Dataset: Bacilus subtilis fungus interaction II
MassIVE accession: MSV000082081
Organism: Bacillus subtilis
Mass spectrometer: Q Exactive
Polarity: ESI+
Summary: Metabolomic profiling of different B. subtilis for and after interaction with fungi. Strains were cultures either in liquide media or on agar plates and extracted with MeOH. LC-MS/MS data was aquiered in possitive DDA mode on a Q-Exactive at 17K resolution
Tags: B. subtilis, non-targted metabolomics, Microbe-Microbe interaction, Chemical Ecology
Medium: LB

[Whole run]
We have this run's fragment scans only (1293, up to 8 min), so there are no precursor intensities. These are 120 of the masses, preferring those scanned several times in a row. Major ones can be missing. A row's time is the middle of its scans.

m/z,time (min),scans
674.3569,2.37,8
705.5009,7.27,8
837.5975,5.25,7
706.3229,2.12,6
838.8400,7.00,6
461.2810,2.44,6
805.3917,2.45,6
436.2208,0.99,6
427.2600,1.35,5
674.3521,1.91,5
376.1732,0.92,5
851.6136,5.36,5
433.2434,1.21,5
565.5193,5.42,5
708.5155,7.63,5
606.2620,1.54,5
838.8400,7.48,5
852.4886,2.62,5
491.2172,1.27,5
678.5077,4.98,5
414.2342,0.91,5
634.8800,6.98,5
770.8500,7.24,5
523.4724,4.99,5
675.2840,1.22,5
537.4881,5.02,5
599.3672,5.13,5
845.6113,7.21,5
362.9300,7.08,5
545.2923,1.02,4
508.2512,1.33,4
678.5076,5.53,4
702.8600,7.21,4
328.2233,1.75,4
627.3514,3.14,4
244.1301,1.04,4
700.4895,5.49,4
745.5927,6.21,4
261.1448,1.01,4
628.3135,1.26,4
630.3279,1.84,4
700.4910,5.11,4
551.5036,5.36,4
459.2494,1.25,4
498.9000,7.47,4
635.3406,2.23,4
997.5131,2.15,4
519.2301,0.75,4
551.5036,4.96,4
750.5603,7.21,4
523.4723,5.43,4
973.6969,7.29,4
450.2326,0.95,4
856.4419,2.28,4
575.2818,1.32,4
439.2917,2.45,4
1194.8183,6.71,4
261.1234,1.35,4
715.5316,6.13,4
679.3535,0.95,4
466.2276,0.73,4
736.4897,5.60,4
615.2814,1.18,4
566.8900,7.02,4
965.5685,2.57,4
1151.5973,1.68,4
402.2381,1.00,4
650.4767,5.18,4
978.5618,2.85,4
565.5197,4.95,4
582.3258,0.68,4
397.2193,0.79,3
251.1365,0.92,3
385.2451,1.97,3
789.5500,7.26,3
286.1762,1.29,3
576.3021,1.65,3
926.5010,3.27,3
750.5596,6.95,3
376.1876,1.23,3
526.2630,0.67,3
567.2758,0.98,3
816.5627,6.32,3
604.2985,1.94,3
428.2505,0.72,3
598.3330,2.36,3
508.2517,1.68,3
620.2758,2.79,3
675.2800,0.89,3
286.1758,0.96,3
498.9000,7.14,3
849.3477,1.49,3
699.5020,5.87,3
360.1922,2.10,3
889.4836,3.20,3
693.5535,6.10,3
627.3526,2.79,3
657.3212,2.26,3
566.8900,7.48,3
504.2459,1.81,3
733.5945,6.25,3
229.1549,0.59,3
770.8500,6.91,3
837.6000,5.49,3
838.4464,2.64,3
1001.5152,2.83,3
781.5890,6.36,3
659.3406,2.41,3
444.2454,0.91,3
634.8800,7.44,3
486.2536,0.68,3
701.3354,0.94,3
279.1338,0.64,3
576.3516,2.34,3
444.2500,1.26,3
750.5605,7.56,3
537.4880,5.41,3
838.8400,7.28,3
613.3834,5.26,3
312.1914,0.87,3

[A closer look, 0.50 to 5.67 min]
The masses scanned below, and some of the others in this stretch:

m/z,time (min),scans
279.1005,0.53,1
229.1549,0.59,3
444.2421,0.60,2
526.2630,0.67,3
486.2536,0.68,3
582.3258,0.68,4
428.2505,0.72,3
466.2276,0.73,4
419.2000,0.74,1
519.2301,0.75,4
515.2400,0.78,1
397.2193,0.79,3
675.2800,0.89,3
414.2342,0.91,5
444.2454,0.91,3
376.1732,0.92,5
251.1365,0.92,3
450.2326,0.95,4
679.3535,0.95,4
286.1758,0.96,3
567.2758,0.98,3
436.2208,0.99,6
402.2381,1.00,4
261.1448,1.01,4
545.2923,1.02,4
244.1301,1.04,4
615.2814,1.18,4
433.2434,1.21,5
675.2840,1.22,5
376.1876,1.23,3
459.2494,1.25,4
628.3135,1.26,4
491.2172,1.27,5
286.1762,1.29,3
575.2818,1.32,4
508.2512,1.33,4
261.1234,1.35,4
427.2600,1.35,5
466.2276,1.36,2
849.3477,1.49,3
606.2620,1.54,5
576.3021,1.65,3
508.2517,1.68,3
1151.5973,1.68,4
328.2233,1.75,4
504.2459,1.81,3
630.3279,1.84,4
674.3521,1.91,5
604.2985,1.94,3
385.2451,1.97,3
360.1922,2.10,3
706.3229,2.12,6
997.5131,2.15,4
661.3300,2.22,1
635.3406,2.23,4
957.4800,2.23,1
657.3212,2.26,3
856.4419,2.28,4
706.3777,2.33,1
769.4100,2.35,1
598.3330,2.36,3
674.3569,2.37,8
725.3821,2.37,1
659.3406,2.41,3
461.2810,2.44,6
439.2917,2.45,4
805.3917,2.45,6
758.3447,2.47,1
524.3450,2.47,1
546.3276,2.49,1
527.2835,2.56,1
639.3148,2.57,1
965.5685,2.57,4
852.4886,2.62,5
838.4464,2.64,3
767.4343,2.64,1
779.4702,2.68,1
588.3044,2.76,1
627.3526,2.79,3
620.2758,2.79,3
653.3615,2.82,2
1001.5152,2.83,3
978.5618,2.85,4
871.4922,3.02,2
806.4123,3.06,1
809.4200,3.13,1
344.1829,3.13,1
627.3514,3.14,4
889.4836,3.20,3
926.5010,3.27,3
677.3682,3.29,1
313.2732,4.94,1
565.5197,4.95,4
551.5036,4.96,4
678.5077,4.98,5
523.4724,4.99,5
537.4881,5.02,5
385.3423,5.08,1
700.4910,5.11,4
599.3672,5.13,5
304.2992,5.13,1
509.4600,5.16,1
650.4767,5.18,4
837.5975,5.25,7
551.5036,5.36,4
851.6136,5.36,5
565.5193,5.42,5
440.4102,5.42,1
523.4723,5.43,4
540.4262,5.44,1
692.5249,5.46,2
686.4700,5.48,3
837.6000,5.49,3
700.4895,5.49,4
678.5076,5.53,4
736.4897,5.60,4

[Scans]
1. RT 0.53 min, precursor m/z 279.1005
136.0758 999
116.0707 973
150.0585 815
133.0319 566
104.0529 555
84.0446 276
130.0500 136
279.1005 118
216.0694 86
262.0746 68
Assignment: Tentatively gamma-Glutamylmethionine, CSCCC(NC(=O)CCC(N)C(=O)O)C(=O)O (C10H18N2O5S, [M+H]+).
Peaks:
84.0446 C4H6NO+ (loss of C6H13NO4S)
104.0529 C4H10NS+ (loss of C6H9NO5)
116.0707 C5H10NO2+ (loss of C5H9NO3S)
130.0500 C5H8NO3+ (loss of C5H11NO2S)
133.0319 C5H9O2S+ (loss of C5H10N2O3)
136.0758 C8H10NO+
150.0585 C5H12NO2S+ (loss of C5H7NO3)
216.0694 C9H14NO3S+ (loss of CH5NO2)
262.0746 C10H16NO5S+ (loss of NH3)
279.1005 C10H19N2O5S+ precursor
Possible structures for C10H18N2O5S [M+H]+ (probability):
0.53 gamma-Glutamylmethionine, CSCCC(NC(=O)CCC(N)C(=O)O)C(=O)O
0.03 Glu-Met, CSCCC(NC(=O)C(N)CCC(=O)O)C(=O)O
0.44 none of these

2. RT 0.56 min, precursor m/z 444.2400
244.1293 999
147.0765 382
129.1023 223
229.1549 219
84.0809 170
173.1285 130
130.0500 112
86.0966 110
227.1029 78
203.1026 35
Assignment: Small ions: 147.0765 C5H11N2O3+, 130.0500 C5H8NO3+, 86.0966 C5H12N+, 84.0809 C5H10N+. Possible markers: 84.0809 (lysine or pipecolate immonium).

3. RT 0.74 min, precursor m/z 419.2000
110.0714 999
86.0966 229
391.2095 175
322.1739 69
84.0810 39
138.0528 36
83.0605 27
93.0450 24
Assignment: Small ions: 110.0714 C5H8N3+, 86.0966 C5H12N+. Possible markers: 110.0714 (histidine immonium), 86.0966 (leucine or isoleucine immonium).

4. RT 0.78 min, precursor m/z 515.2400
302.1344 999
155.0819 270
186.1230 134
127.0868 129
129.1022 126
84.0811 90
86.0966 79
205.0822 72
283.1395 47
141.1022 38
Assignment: Small ions: 155.0819 C7H11N2O2+, 127.0868 C6H11N2O+, 86.0966 C5H12N+, 84.0811 C5H10N+.

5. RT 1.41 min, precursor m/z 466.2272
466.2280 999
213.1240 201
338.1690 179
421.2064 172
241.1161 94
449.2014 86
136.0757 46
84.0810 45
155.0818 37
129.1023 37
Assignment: Ion C19H33N5NaO7+, likely [M+Na]+ of C19H33N5O7; structure open.
Peaks:
84.0810 C5H10N+
129.1023 C6H13N2O+
136.0757 C8H10NO+
155.0818 C7H11N2O2+
213.1240 C10H17N2O3+
241.1161 C9H18N2NaO4+
421.2064 C18H30N4NaO6+ (loss of CH3NO)
449.2014 C19H30N4NaO7+ (loss of NH3)
466.2280 C19H33N5NaO7+ precursor

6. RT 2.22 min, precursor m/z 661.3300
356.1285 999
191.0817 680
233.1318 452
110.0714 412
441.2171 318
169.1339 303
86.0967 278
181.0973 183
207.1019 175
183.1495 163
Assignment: Small ions: 169.1339 C9H17N2O+, 110.0714 C5H8N3+, 86.0967 C5H12N+. Possible markers: 110.0714 (histidine immonium), 86.0967 (leucine or isoleucine immonium).

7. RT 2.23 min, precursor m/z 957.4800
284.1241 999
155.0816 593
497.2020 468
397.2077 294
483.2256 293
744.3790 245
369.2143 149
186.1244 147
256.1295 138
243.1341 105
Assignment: Unknown.

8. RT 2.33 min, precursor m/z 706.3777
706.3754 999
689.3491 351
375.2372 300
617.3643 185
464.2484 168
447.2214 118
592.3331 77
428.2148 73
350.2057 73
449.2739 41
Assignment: Ion C31H53N7NaO10+, likely [M+Na]+ of C31H53N7O10; structure open. Likely class: Carboxylic acids and derivatives.
Peaks:
689.3491 C31H50N6NaO10+ (loss of NH3)
706.3754 C31H53N7NaO10+ precursor

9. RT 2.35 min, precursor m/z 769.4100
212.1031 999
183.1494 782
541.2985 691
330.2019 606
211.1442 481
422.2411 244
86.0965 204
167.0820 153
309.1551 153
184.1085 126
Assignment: Ion C34H57N8O12+, likely [M+H]+ of C34H56N8O12; structure open.
Peaks:
86.0965 C5H12N+
167.0820 C8H11N2O2+
183.1494 C10H19N2O+
184.1085 C8H14N3O2+
211.1442 C11H19N2O2+
212.1031 C9H14N3O3+
330.2019 C15H28N3O5+

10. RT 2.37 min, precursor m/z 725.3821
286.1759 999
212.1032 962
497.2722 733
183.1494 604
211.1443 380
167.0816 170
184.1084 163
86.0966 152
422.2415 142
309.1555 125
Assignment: Ion C32H53N8O11+, likely [M+H]+ of C32H52N8O11; structure open. Likely class: Polypeptides.
Peaks:
86.0966 C5H12N+
167.0816 C8H11N2O2+
183.1494 C10H19N2O+
184.1084 C8H14N3O2+
211.1443 C11H19N2O2+
212.1032 C9H14N3O3+
286.1759 C13H24N3O4+
422.2415 C20H32N5O5+

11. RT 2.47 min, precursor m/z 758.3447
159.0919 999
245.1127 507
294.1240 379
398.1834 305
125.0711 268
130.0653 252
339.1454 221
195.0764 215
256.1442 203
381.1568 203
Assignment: Ion C34H48N9O11+, likely [M+H]+ of C34H47N9O11; structure open.
Peaks:
125.0711 C6H9N2O+
130.0653 C9H8N+
159.0919 C10H11N2+
195.0764 C9H11N2O3+
245.1127 C10H17N2O5+
256.1442 C15H18N3O+
294.1240 C17H16N3O2+

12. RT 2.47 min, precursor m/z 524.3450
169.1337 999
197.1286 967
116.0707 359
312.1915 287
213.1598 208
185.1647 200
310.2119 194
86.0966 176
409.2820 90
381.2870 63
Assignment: Tentatively CC(C)CC(NC(=O)C(N)C(C)C)C(=O)N1CCCC1C(=O)NC(C(=O)N1CCCC1C(=O)O)C(C)C or a related isomer (C26H45N5O6, [M+H]+). Likely class: Polypeptides.
Peaks:
86.0966 C5H12N+
116.0707 C5H10NO2+
169.1337 C9H17N2O+
185.1647 C10H21N2O+
197.1286 C10H17N2O2+
213.1598 C11H21N2O2+
310.2119 C16H28N3O3+
312.1915 C15H26N3O4+
381.2870 C20H37N4O3+ (loss of C6H9NO3)
409.2820 C21H37N4O4+ (loss of C5H9NO2)

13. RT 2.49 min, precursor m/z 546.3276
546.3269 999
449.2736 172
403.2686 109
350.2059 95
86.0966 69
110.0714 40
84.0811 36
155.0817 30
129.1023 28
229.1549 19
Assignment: Appears at about the same time as scan 12, and together they fit one molecule, C26H45N5O6, as [M+H]+ there and [M+Na]+ here. That would make the ion C26H45N5NaO6+.
Peaks:
84.0811 C5H10N+
86.0966 C5H12N+
110.0714 C5H8N3+
129.1023 C6H13N2O+
155.0817 C7H11N2O2+
229.1549 C11H21N2O3+
403.2686 C20H36N4NaO3+ (loss of C6H9NO3)
449.2736 C21H38N4NaO5+ (loss of C5H7NO)
546.3269 C26H45N5NaO6+ precursor
Possible structures for C26H45N5O6 [M+Na]+ (probability):
0.13 CCC(C)C(N)C(=O)NC(C(=O)N1CCCC1C(=O)NC(C(=O)N1CCCC1C(=O)O)C(C)C)C(C)C (in silico)
0.09 CC(C)CC(NC(=O)C(N)C(C)C)C(=O)N1CCCC1C(=O)NC(C(=O)N1CCCC1C(=O)O)C(C)C
0.05 CC(C)CC(N)C(=O)NC(C(=O)N1CCCC1C(=O)NC(C(=O)N1CCCC1C(=O)O)C(C)C)C(C)C (in silico)
0.73 none of these

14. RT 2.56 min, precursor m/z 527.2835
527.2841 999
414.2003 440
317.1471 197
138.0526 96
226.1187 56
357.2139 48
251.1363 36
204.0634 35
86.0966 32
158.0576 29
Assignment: Ion C26H40N4NaO6+, likely [M+Na]+ of C26H40N4O6; structure open.
Peaks:
86.0966 C5H12N+
138.0526 C5H9NNaO2+
158.0576 C8H9NNaO+
204.0634 C9H11NNaO3+
226.1187 C10H16N3O3+
414.2003 C20H29N3NaO5+ (loss of C6H11NO)
527.2841 C26H40N4NaO6+ precursor
Possible structures for C26H40N4O6 [M+Na]+ (probability):
0.12 CCC(C)C(NC(=O)C1CCCN1C(=O)C(NC(=O)C(N)Cc1ccc(O)cc1)C(C)CC)C(=O)O
0.03 CCC(C)C(NC(=O)C1CCCN1C(=O)C(CC(C)C)NC(=O)C(N)Cc1ccc(O)cc1)C(=O)O (in silico)
0.85 none of these

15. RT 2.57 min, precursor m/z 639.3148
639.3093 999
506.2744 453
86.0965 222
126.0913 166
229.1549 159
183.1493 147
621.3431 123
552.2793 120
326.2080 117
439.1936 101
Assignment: Ion C30H44N6NaO8+, likely [M+Na]+ of C30H44N6O8; structure open. This ion alone may not settle the call.
Peaks:
86.0965 C5H12N+
126.0913 C7H12NO+
183.1493 C10H19N2O+
229.1549 C11H21N2O3+
552.2793 C27H39N5NaO6+ (loss of C3H5NO2)
639.3093 C30H44N6NaO8+ precursor

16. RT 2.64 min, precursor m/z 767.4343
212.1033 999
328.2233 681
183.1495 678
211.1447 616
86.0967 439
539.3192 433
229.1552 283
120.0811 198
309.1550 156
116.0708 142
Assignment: Small ions: 120.0811 C8H10N+, 116.0708 C5H10NO2+, 86.0967 C5H12N+. Possible markers: 120.0811 (phenylalanine immonium), 86.0967 (leucine or isoleucine immonium).

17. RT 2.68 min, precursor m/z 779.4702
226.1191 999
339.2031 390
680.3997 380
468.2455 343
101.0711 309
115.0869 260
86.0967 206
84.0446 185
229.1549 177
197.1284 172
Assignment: Ion C37H63N8O10+, likely [M+H]+ of C37H62N8O10; structure open.
Peaks:
84.0446 C4H6NO+
86.0967 C5H12N+
101.0711 C4H9N2O+
115.0869 C5H11N2O+
197.1284 C10H17N2O2+
226.1191 C10H16N3O3+
229.1549 C11H21N2O3+
468.2455 C21H34N5O7+
680.3997 C32H54N7O9+ (loss of C5H9NO)

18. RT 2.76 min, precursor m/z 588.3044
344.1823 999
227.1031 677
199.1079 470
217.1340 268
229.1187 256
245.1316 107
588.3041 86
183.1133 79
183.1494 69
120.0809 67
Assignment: Ion C29H42N5O8+, likely [M+H]+ of C29H41N5O8; structure open. Likely class: Polypeptides.
Peaks:
120.0809 C8H10N+
183.1133 C9H15N2O2+
183.1494 C10H19N2O+
199.1079 C9H15N2O3+
217.1340 C13H17N2O+
227.1031 C10H15N2O4+
229.1187 C10H17N2O4+
245.1316 C19H17+
344.1823 C15H26N3O6+
588.3041 C29H42N5O8+ precursor
Possible structures for C29H41N5O8 [M+H]+ (probability):
0.18 CC(C)C(NC(=O)C(CCC(=O)O)NC(=O)C1CCCN1C(=O)C(Cc1ccccc1)NC(=O)C1CCCN1)C(=O)O (in silico)
0.03 CC(C)C(NC(=O)C(CCC(=O)O)NC(=O)C1CCCN1C(=O)C1CCCN1C(=O)C(N)Cc1ccccc1)C(=O)O (in silico)
0.79 none of these

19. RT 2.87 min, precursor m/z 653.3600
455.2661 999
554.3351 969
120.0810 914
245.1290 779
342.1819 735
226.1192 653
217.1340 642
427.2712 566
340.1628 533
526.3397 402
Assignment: Ion formula probably C29H49N8O9+. This scan alone may not settle the call.
Peaks:
120.0810 C8H10N+
217.1340 C13H17N2O+
226.1192 C10H16N3O3+
245.1290 C14H17N2O2+
340.1628 C14H22N5O5+
342.1819 C19H24N3O3+
554.3351 C28H42N8O4+•

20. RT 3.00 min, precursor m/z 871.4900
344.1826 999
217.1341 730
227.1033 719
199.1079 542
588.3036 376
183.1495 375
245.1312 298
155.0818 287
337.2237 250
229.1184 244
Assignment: Ion C43H67N8O11+, likely [M+H]+ of C43H66N8O11; structure open.
Peaks:
155.0818 C7H11N2O2+
183.1495 C10H19N2O+
199.1079 C9H15N2O3+
217.1341 C13H17N2O+
229.1184 C10H17N2O4+
588.3036 C29H42N5O8+

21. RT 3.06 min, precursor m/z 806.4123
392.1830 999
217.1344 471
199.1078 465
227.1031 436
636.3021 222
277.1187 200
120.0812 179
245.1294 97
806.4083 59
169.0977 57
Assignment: Ion C41H56N7O10+, likely [M+H]+ of C41H55N7O10; structure open. Likely class: Carboxylic acids and derivatives.
Peaks:
120.0812 C8H10N+
169.0977 C8H13N2O2+
199.1078 C9H15N2O3+
217.1344 C13H17N2O+
245.1294 C14H17N2O2+
806.4083 C41H56N7O10+ precursor

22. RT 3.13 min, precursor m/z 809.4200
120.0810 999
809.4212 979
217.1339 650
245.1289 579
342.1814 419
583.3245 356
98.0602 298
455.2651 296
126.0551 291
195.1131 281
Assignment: Ion formula C40H57N8O10+; adduct and structure open. This ion alone may not settle the call.
Peaks:
98.0602 C5H8NO+
120.0810 C8H10N+
126.0551 C6H8NO2+
195.1131 C10H15N2O2+
217.1339 C13H17N2O+
245.1289 C14H17N2O2+
342.1814 C19H24N3O3+
809.4212 C40H57N8O10+ precursor

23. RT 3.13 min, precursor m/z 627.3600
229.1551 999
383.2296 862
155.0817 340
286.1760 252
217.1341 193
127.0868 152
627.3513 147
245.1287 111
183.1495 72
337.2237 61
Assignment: Small ions: 155.0817 C7H11N2O2+, 127.0868 C6H11N2O+.

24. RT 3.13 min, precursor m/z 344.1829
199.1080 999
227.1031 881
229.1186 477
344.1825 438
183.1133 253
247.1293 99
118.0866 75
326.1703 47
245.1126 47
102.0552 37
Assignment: Tentatively Pro-Glu-Val, CC(C)C(NC(=O)C(CCC(=O)O)NC(=O)C1CCCN1)C(=O)O or a related isomer (C15H25N3O6, [M+H]+). Likely class: Carboxylic acids and derivatives.
Peaks:
118.0866 C5H12NO2+
183.1133 C9H15N2O2+ (loss of C6H11NO4)
199.1080 C9H15N2O3+ (loss of C6H11NO3)
227.1031 C10H15N2O4+ (loss of C5H11NO2)
229.1186 C10H17N2O4+ (loss of C5H9NO2)
245.1126 C10H17N2O5+ (loss of C5H9NO)
247.1293 C10H19N2O5+ (loss of C5H7NO)
326.1703 C15H24N3O5+ (loss of H2O)
344.1825 C15H26N3O6+ precursor
Possible structures for C15H25N3O6 [M+H]+ (probability):
0.37 Pro-Glu-Val, CC(C)C(NC(=O)C(CCC(=O)O)NC(=O)C1CCCN1)C(=O)O
0.63 none of these

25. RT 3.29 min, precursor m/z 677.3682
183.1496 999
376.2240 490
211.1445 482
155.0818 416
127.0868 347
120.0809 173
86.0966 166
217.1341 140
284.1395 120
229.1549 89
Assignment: Ion C36H49N6O7+, likely [M+H]+ of C36H48N6O7; structure open.
Peaks:
86.0966 C5H12N+
120.0809 C8H10N+
127.0868 C6H11N2O+
155.0818 C7H11N2O2+
183.1496 C10H19N2O+
211.1445 C11H19N2O2+
217.1341 C13H17N2O+
229.1549 C11H21N2O3+
284.1395 C16H18N3O2+
376.2240 C20H30N3O4+

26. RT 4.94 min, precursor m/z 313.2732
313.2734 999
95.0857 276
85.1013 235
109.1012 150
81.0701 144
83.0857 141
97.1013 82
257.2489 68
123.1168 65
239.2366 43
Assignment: Ion formula C19H37O3+; adduct and structure open. Likely class: Glycerolipids.
Peaks:
81.0701 C6H9+
83.0857 C6H11+
85.1013 C6H13+
95.0857 C7H11+
97.1013 C7H13+
109.1012 C8H13+
123.1168 C9H15+ (loss of C10H22O3)
239.2366 C16H31O+ (loss of C3H6O2)
257.2489 C16H33O2+ (loss of C3H4O)
313.2734 C19H37O3+ precursor

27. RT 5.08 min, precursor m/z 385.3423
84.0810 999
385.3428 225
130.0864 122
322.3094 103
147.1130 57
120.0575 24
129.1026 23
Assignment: Ion C22H45N2O3+, likely [M+H]+ of C22H44N2O3; structure open. Likely class: Carboxylic acids and derivatives.
Peaks:
84.0810 C5H10N+
130.0864 C6H12NO2+
147.1130 C6H15N2O2+
322.3094 C21H40NO+ (loss of CH5NO2)
385.3428 C22H45N2O3+ precursor
Possible structures for C22H44N2O3 [M+H]+ (probability):
0.18 2-amino-6-(hexadecanoylamino)hexanoic acid, CCCCCCCCCCCCCCCC(=O)NCCCCC(N)C(=O)O
0.12 Lys-C16:0, CCCCCCCCCCCCCCCC(=O)NC(CCCCN)C(=O)O
0.70 none of these

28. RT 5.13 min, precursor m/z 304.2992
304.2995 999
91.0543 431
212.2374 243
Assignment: Ion formula C21H38N+; adduct and structure open.
Peaks:
91.0543 C7H7+
212.2374 C14H30N+ (loss of C7H8)
304.2995 C21H38N+ precursor

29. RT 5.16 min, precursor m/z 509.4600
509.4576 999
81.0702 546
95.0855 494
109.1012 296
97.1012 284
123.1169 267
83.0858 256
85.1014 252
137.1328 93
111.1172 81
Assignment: Ion formula probably C32H61O4+.
Peaks:
81.0702 C6H9+
83.0858 C6H11+
85.1014 C6H13+
95.0855 C7H11+
97.1012 C7H13+
109.1012 C8H13+
111.1172 C8H15+
123.1169 C9H15+
137.1328 C10H17+
509.4576 C32H61O4+ precursor

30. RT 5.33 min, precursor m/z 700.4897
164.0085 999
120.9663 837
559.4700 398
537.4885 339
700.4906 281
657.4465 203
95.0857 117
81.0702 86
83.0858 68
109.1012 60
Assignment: Ion C36H72NNaO8P+, likely [M+Na]+ of C36H72NO8P; structure open. Likely class: Glycerophospholipids.
Peaks:
81.0702 C6H9+
83.0858 C6H11+
95.0857 C7H11+
109.1012 C8H13+
164.0085 C2H8NNaO4P+
559.4700 C34H64NaO4+ (loss of C2H8NO4P)
657.4465 C34H67NaO8P+ (loss of C2H5N)
700.4906 C36H72NNaO8P+ precursor

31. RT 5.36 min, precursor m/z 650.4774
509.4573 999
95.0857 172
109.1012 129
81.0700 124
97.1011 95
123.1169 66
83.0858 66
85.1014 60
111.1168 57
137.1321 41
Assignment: Fragments are those of a phosphatidylethanolamine. Mass fits PE 29:0, C34H68NO8P, as [M+H]+.
Peaks:
81.0700 C6H9+
83.0858 C6H11+
85.1014 C6H13+
95.0857 C7H11+
97.1011 C7H13+
109.1012 C8H13+
111.1168 C8H15+
123.1169 C9H15+
137.1321 C10H17+
509.4573 C32H61O4+ (loss of C2H8NO4P)

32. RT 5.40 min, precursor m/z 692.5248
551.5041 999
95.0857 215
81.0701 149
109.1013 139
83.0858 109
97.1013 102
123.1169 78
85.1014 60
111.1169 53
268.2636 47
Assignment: phosphatidylethanolamine; PE 32:0; C37H74NO8P; [M+H]+.
Peaks:
81.0701 C6H9+
83.0858 C6H11+
85.1014 C6H13+
95.0857 C7H11+
97.1013 C7H13+
109.1013 C8H13+
111.1169 C8H15+
123.1169 C9H15+
268.2636 C17H34NO+
551.5041 C35H67O4+ (loss of C2H8NO4P)

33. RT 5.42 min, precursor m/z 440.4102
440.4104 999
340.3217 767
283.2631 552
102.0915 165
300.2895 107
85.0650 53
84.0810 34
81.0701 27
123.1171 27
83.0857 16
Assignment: Ion C27H54NO3+, likely [M+H]+ of C27H53NO3; structure open. Likely class: Fatty Acyls.
Peaks:
84.0810 C5H10N+
85.0650 C5H9O+
102.0915 C5H12NO+
283.2631 C18H35O2+ (loss of C9H19NO)
300.2895 C18H38NO2+ (loss of C9H16O)
340.3217 C21H42NO2+ (loss of C6H12O)
440.4104 C27H54NO3+ precursor
Possible structures for C27H53NO3 [M+H]+ (probability):
0.20 CCCCCCCCCCCCCCCC(=O)OCCN1C(C)(C)CC(O)CC1(C)C (in silico)
0.80 none of these

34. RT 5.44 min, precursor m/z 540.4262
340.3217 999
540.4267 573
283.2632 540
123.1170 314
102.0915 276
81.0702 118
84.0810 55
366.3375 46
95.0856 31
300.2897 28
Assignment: Ion formula C31H58NO6+; adduct and structure open. Likely class: Fatty Acyls.
Peaks:
81.0702 C6H9+
84.0810 C5H10N+
102.0915 C5H12NO+
123.1170 C9H15+
283.2632 C18H35O2+
340.3217 C21H42NO2+
366.3375 C23H44NO2+ (loss of C8H14O4)
540.4267 C31H58NO6+ precursor

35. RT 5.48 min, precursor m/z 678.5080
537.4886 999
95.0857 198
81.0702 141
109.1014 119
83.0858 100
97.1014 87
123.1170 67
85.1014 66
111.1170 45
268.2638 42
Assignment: Appears at about the same time as scan 30, and the two masses fit one molecule, C36H72NO8P, as [M+Na]+ there and [M+H]+ here. [M+H]+ of PE 31:0, C36H72NO8P (rule-based lipid annotation).
Peaks:
81.0702 C6H9+
83.0858 C6H11+
85.1014 C6H13+
95.0857 C7H11+
97.1014 C7H13+
109.1014 C8H13+
111.1170 C8H15+
123.1170 C9H15+
268.2638 C17H34NO+
537.4886 C34H65O4+ (loss of C2H8NO4P)

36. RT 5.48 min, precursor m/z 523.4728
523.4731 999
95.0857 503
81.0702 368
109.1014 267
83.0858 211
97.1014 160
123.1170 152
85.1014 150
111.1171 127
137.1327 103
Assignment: Ion formula probably C33H63O4+.
Peaks:
81.0702 C6H9+
83.0858 C6H11+
85.1014 C6H13+
95.0857 C7H11+
97.1014 C7H13+
109.1014 C8H13+
111.1171 C8H15+
123.1170 C9H15+
137.1327 C10H17+
523.4731 C33H63O4+ precursor

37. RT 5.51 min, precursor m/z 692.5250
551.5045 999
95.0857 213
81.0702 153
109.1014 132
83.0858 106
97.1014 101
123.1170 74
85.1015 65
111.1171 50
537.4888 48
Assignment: phosphatidylethanolamine; PE 32:0; C37H74NO8P; [M+H]+.
Peaks:
81.0702 C6H9+
83.0858 C6H11+
85.1015 C6H13+
95.0857 C7H11+
97.1014 C7H13+
109.1014 C8H13+
111.1171 C8H15+
123.1170 C9H15+
537.4888 C34H65O4+ (loss of C3H10NO4P)
551.5045 C35H67O4+ (loss of C2H8NO4P)

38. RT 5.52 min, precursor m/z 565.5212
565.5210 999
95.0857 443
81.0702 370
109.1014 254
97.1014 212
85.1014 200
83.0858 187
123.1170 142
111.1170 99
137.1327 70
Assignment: Ion formula probably C36H69O4+.
Peaks:
81.0702 C6H9+
83.0858 C6H11+
85.1014 C6H13+
95.0857 C7H11+
97.1014 C7H13+
109.1014 C8H13+
111.1170 C8H15+
123.1170 C9H15+
137.1327 C10H17+
565.5210 C36H69O4+ precursor

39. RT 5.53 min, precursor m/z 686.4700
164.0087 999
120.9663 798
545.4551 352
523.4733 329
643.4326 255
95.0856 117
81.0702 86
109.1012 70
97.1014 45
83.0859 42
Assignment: Ion C35H70NNaO8P+, likely [M+Na]+ of C35H70NO8P; structure open. Likely class: Glycerophospholipids.
Peaks:
81.0702 C6H9+
83.0859 C6H11+
95.0856 C7H11+
97.1014 C7H13+
109.1012 C8H13+
164.0087 C2H8NNaO4P+
545.4551 C33H62NaO4+ (loss of C2H8NO4P)
643.4326 C33H65NaO8P+ (loss of C2H5N)

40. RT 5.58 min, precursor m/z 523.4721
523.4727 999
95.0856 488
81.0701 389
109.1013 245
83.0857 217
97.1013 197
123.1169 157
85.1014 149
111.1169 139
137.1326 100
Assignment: Ion formula probably C33H63O4+.
Peaks:
81.0701 C6H9+
83.0857 C6H11+
85.1014 C6H13+
95.0856 C7H11+
97.1013 C7H13+
109.1013 C8H13+
111.1169 C8H15+
123.1169 C9H15+
137.1326 C10H17+
523.4727 C33H63O4+ precursor

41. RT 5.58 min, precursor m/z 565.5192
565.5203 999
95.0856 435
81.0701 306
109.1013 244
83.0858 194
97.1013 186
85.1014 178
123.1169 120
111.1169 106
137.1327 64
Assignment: Ion formula probably C36H69O4+.
Peaks:
81.0701 C6H9+
83.0858 C6H11+
85.1014 C6H13+
95.0856 C7H11+
97.1013 C7H13+
109.1013 C8H13+
111.1169 C8H15+
123.1169 C9H15+
137.1327 C10H17+
565.5203 C36H69O4+ precursor

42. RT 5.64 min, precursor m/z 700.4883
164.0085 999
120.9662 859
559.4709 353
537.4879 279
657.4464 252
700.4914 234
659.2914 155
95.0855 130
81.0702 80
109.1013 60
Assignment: Elutes with scan 35, and together they fit one molecule, C36H72NO8P, as [M+H]+ there and [M+Na]+ here. That would make the ion C36H72NNaO8P+.
Peaks:
81.0702 C6H9+
95.0855 C7H11+
109.1013 C8H13+
164.0085 C2H8NNaO4P+
559.4709 C34H64NaO4+ (loss of C2H8NO4P)
657.4464 C34H67NaO8P+ (loss of C2H5N)
700.4914 C36H72NNaO8P+ precursor

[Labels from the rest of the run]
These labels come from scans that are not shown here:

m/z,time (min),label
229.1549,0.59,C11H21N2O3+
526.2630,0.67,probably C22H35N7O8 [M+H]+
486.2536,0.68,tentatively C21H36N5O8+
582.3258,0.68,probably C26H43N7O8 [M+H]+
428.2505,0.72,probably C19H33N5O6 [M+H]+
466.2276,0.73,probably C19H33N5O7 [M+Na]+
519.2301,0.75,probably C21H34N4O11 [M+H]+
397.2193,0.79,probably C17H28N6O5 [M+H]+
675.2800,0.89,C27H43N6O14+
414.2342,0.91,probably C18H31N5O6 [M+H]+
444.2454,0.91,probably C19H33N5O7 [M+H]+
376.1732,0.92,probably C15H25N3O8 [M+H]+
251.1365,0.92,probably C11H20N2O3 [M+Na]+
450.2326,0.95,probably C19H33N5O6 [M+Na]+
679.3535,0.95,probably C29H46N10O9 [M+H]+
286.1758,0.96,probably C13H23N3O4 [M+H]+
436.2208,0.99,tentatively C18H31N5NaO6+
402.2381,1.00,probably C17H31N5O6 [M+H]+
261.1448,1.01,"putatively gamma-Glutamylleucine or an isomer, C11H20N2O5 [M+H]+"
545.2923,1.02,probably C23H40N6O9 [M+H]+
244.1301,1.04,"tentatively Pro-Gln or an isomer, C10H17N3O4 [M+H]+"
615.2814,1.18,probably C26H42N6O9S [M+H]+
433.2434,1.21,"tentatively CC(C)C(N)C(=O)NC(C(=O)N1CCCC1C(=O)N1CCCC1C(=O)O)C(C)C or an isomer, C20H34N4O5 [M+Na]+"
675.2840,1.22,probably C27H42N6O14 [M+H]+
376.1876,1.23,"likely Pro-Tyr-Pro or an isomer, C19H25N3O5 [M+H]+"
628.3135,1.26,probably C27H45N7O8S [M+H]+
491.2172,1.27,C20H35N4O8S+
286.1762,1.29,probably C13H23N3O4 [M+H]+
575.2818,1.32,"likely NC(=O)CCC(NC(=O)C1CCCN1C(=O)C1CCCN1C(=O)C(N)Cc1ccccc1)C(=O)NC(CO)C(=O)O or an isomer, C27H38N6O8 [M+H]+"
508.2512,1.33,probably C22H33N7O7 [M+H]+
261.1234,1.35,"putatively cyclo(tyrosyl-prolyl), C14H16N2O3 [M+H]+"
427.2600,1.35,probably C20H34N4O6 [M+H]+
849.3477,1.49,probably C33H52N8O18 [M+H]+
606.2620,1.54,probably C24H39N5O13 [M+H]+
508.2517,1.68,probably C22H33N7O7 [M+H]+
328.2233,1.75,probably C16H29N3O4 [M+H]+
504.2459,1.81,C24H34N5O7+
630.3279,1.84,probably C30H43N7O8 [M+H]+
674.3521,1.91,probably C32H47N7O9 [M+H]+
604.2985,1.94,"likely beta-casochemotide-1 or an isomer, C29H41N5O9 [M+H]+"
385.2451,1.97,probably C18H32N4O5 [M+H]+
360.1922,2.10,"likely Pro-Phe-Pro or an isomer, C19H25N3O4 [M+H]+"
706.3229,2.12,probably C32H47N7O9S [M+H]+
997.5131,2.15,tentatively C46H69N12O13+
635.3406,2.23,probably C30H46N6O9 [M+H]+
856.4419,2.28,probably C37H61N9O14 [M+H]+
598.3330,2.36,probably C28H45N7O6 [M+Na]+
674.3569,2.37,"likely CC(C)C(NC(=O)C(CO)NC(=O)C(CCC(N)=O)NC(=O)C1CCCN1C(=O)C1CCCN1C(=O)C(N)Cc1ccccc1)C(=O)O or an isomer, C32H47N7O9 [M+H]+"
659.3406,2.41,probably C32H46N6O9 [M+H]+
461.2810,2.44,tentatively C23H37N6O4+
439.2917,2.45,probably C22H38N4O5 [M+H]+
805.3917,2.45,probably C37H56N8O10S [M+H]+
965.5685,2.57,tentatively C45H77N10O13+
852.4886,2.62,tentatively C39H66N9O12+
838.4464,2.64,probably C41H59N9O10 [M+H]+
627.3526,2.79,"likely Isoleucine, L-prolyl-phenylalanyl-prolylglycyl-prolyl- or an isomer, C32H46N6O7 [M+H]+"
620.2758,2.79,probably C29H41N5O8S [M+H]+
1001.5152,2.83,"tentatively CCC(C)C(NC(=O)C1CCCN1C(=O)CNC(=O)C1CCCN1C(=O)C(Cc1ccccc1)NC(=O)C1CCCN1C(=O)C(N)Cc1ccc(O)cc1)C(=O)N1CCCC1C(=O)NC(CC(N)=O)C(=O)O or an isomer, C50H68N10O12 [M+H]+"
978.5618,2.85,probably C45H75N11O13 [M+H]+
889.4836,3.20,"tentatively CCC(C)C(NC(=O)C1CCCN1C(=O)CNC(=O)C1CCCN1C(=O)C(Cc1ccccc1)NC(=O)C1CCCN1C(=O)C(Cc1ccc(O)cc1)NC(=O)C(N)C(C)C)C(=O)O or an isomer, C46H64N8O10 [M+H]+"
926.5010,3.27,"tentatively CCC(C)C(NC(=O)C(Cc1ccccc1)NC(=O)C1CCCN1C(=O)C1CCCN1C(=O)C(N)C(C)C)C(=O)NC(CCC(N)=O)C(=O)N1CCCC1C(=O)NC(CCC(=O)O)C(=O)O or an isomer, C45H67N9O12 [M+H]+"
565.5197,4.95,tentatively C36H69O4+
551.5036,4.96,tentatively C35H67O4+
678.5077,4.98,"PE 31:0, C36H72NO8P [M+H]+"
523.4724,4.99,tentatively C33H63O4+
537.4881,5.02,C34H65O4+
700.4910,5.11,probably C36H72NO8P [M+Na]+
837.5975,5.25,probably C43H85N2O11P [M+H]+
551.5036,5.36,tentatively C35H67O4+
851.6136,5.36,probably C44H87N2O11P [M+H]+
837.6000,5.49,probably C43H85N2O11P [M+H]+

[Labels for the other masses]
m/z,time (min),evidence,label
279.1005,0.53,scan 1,"tentatively gamma-Glutamylmethionine, C10H18N2O5S [M+H]+"
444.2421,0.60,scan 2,not assigned
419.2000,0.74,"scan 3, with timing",probably [M+Na]+ of the molecule that gives 397.2193 (C17H28N6O5)
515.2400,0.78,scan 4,not assigned
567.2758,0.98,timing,probably [M+Na]+ of the molecule that gives 545.2923 (C23H40N6O9)
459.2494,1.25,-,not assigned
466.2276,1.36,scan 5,probably C19H33N5O7 [M+Na]+
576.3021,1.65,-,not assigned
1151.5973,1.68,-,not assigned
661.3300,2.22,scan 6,not assigned
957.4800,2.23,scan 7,not assigned
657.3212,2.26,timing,probably [M+Na]+ of the molecule that gives 635.3406 (C30H46N6O9)
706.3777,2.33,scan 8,probably C31H53N7O10 [M+Na]+
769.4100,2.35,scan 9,probably C34H56N8O12 [M+H]+
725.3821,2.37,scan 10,probably C32H52N8O11 [M+H]+
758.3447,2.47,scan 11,probably C34H47N9O11 [M+H]+
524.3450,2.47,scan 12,"tentatively CC(C)CC(NC(=O)C(N)C(C)C)C(=O)N1CCCC1C(=O)NC(C(=O)N1CCCC1C(=O)O)C(C)C or an isomer, C26H45N5O6 [M+H]+"
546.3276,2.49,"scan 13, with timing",probably [M+Na]+ of the molecule that gives 524.3450 (C26H45N5O6)
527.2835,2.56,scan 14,probably C26H40N4O6 [M+Na]+
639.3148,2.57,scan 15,probably C30H44N6O8 [M+Na]+
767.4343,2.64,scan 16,not assigned
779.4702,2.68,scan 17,probably C37H62N8O10 [M+H]+
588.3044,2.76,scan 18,probably C29H41N5O8 [M+H]+
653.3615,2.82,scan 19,tentatively C29H49N8O9+
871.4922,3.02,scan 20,probably C43H66N8O11 [M+H]+
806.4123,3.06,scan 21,probably C41H55N7O10 [M+H]+
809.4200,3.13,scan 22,probably C40H57N8O10+
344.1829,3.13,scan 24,"tentatively Pro-Glu-Val or an isomer, C15H25N3O6 [M+H]+"
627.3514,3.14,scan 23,not assigned
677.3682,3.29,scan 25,probably C36H48N6O7 [M+H]+
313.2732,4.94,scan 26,C19H37O3+
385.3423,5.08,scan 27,probably C22H44N2O3 [M+H]+
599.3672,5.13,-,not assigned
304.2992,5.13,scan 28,C21H38N+
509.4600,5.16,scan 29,tentatively C32H61O4+
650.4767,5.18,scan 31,"PE 29:0, C34H68NO8P [M+H]+"
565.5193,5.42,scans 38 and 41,tentatively C36H69O4+
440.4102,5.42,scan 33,probably C27H53NO3 [M+H]+
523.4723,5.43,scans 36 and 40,tentatively C33H63O4+
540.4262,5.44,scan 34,C31H58NO6+
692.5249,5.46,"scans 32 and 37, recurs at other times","PE 32:0, C37H74NO8P [M+H]+ (perhaps background, or a peak's tail)"
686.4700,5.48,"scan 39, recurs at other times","probably C35H70NO8P [M+Na]+ (perhaps background, or a peak's tail)"
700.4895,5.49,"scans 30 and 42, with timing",probably [M+Na]+ of the molecule that gives 678.5076 (PE 31:0)
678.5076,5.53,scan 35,"PE 31:0, C36H72NO8P [M+H]+"
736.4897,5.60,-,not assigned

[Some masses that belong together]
- At 0.79 min, 2 masses probably come from one molecule, C17H28N6O5: 397.2193 [M+H]+ and 419.2000 [M+Na]+.
- At 1.02 min, 2 masses probably come from one molecule, C23H40N6O9: 545.2923 [M+H]+ and 567.2758 [M+Na]+.
- At 2.23 min, 2 masses probably come from one molecule, C30H46N6O9: 635.3406 [M+H]+ and 657.3212 [M+Na]+.
- At 2.47 min, 2 masses probably come from one molecule, tentatively CC(C)CC(NC(=O)C(N)C(C)C)C(=O)N1CCCC1C(=O)NC(C(=O)N1CCCC1C(=O)O)C(C)C or an isomer (C26H45N5O6): 524.3450 [M+H]+ and 546.3276 [M+Na]+.
- At 5.53 min, 2 masses probably come from one molecule, PE 31:0 (C36H72NO8P): 678.5076 [M+H]+ and 700.4895 [M+Na]+.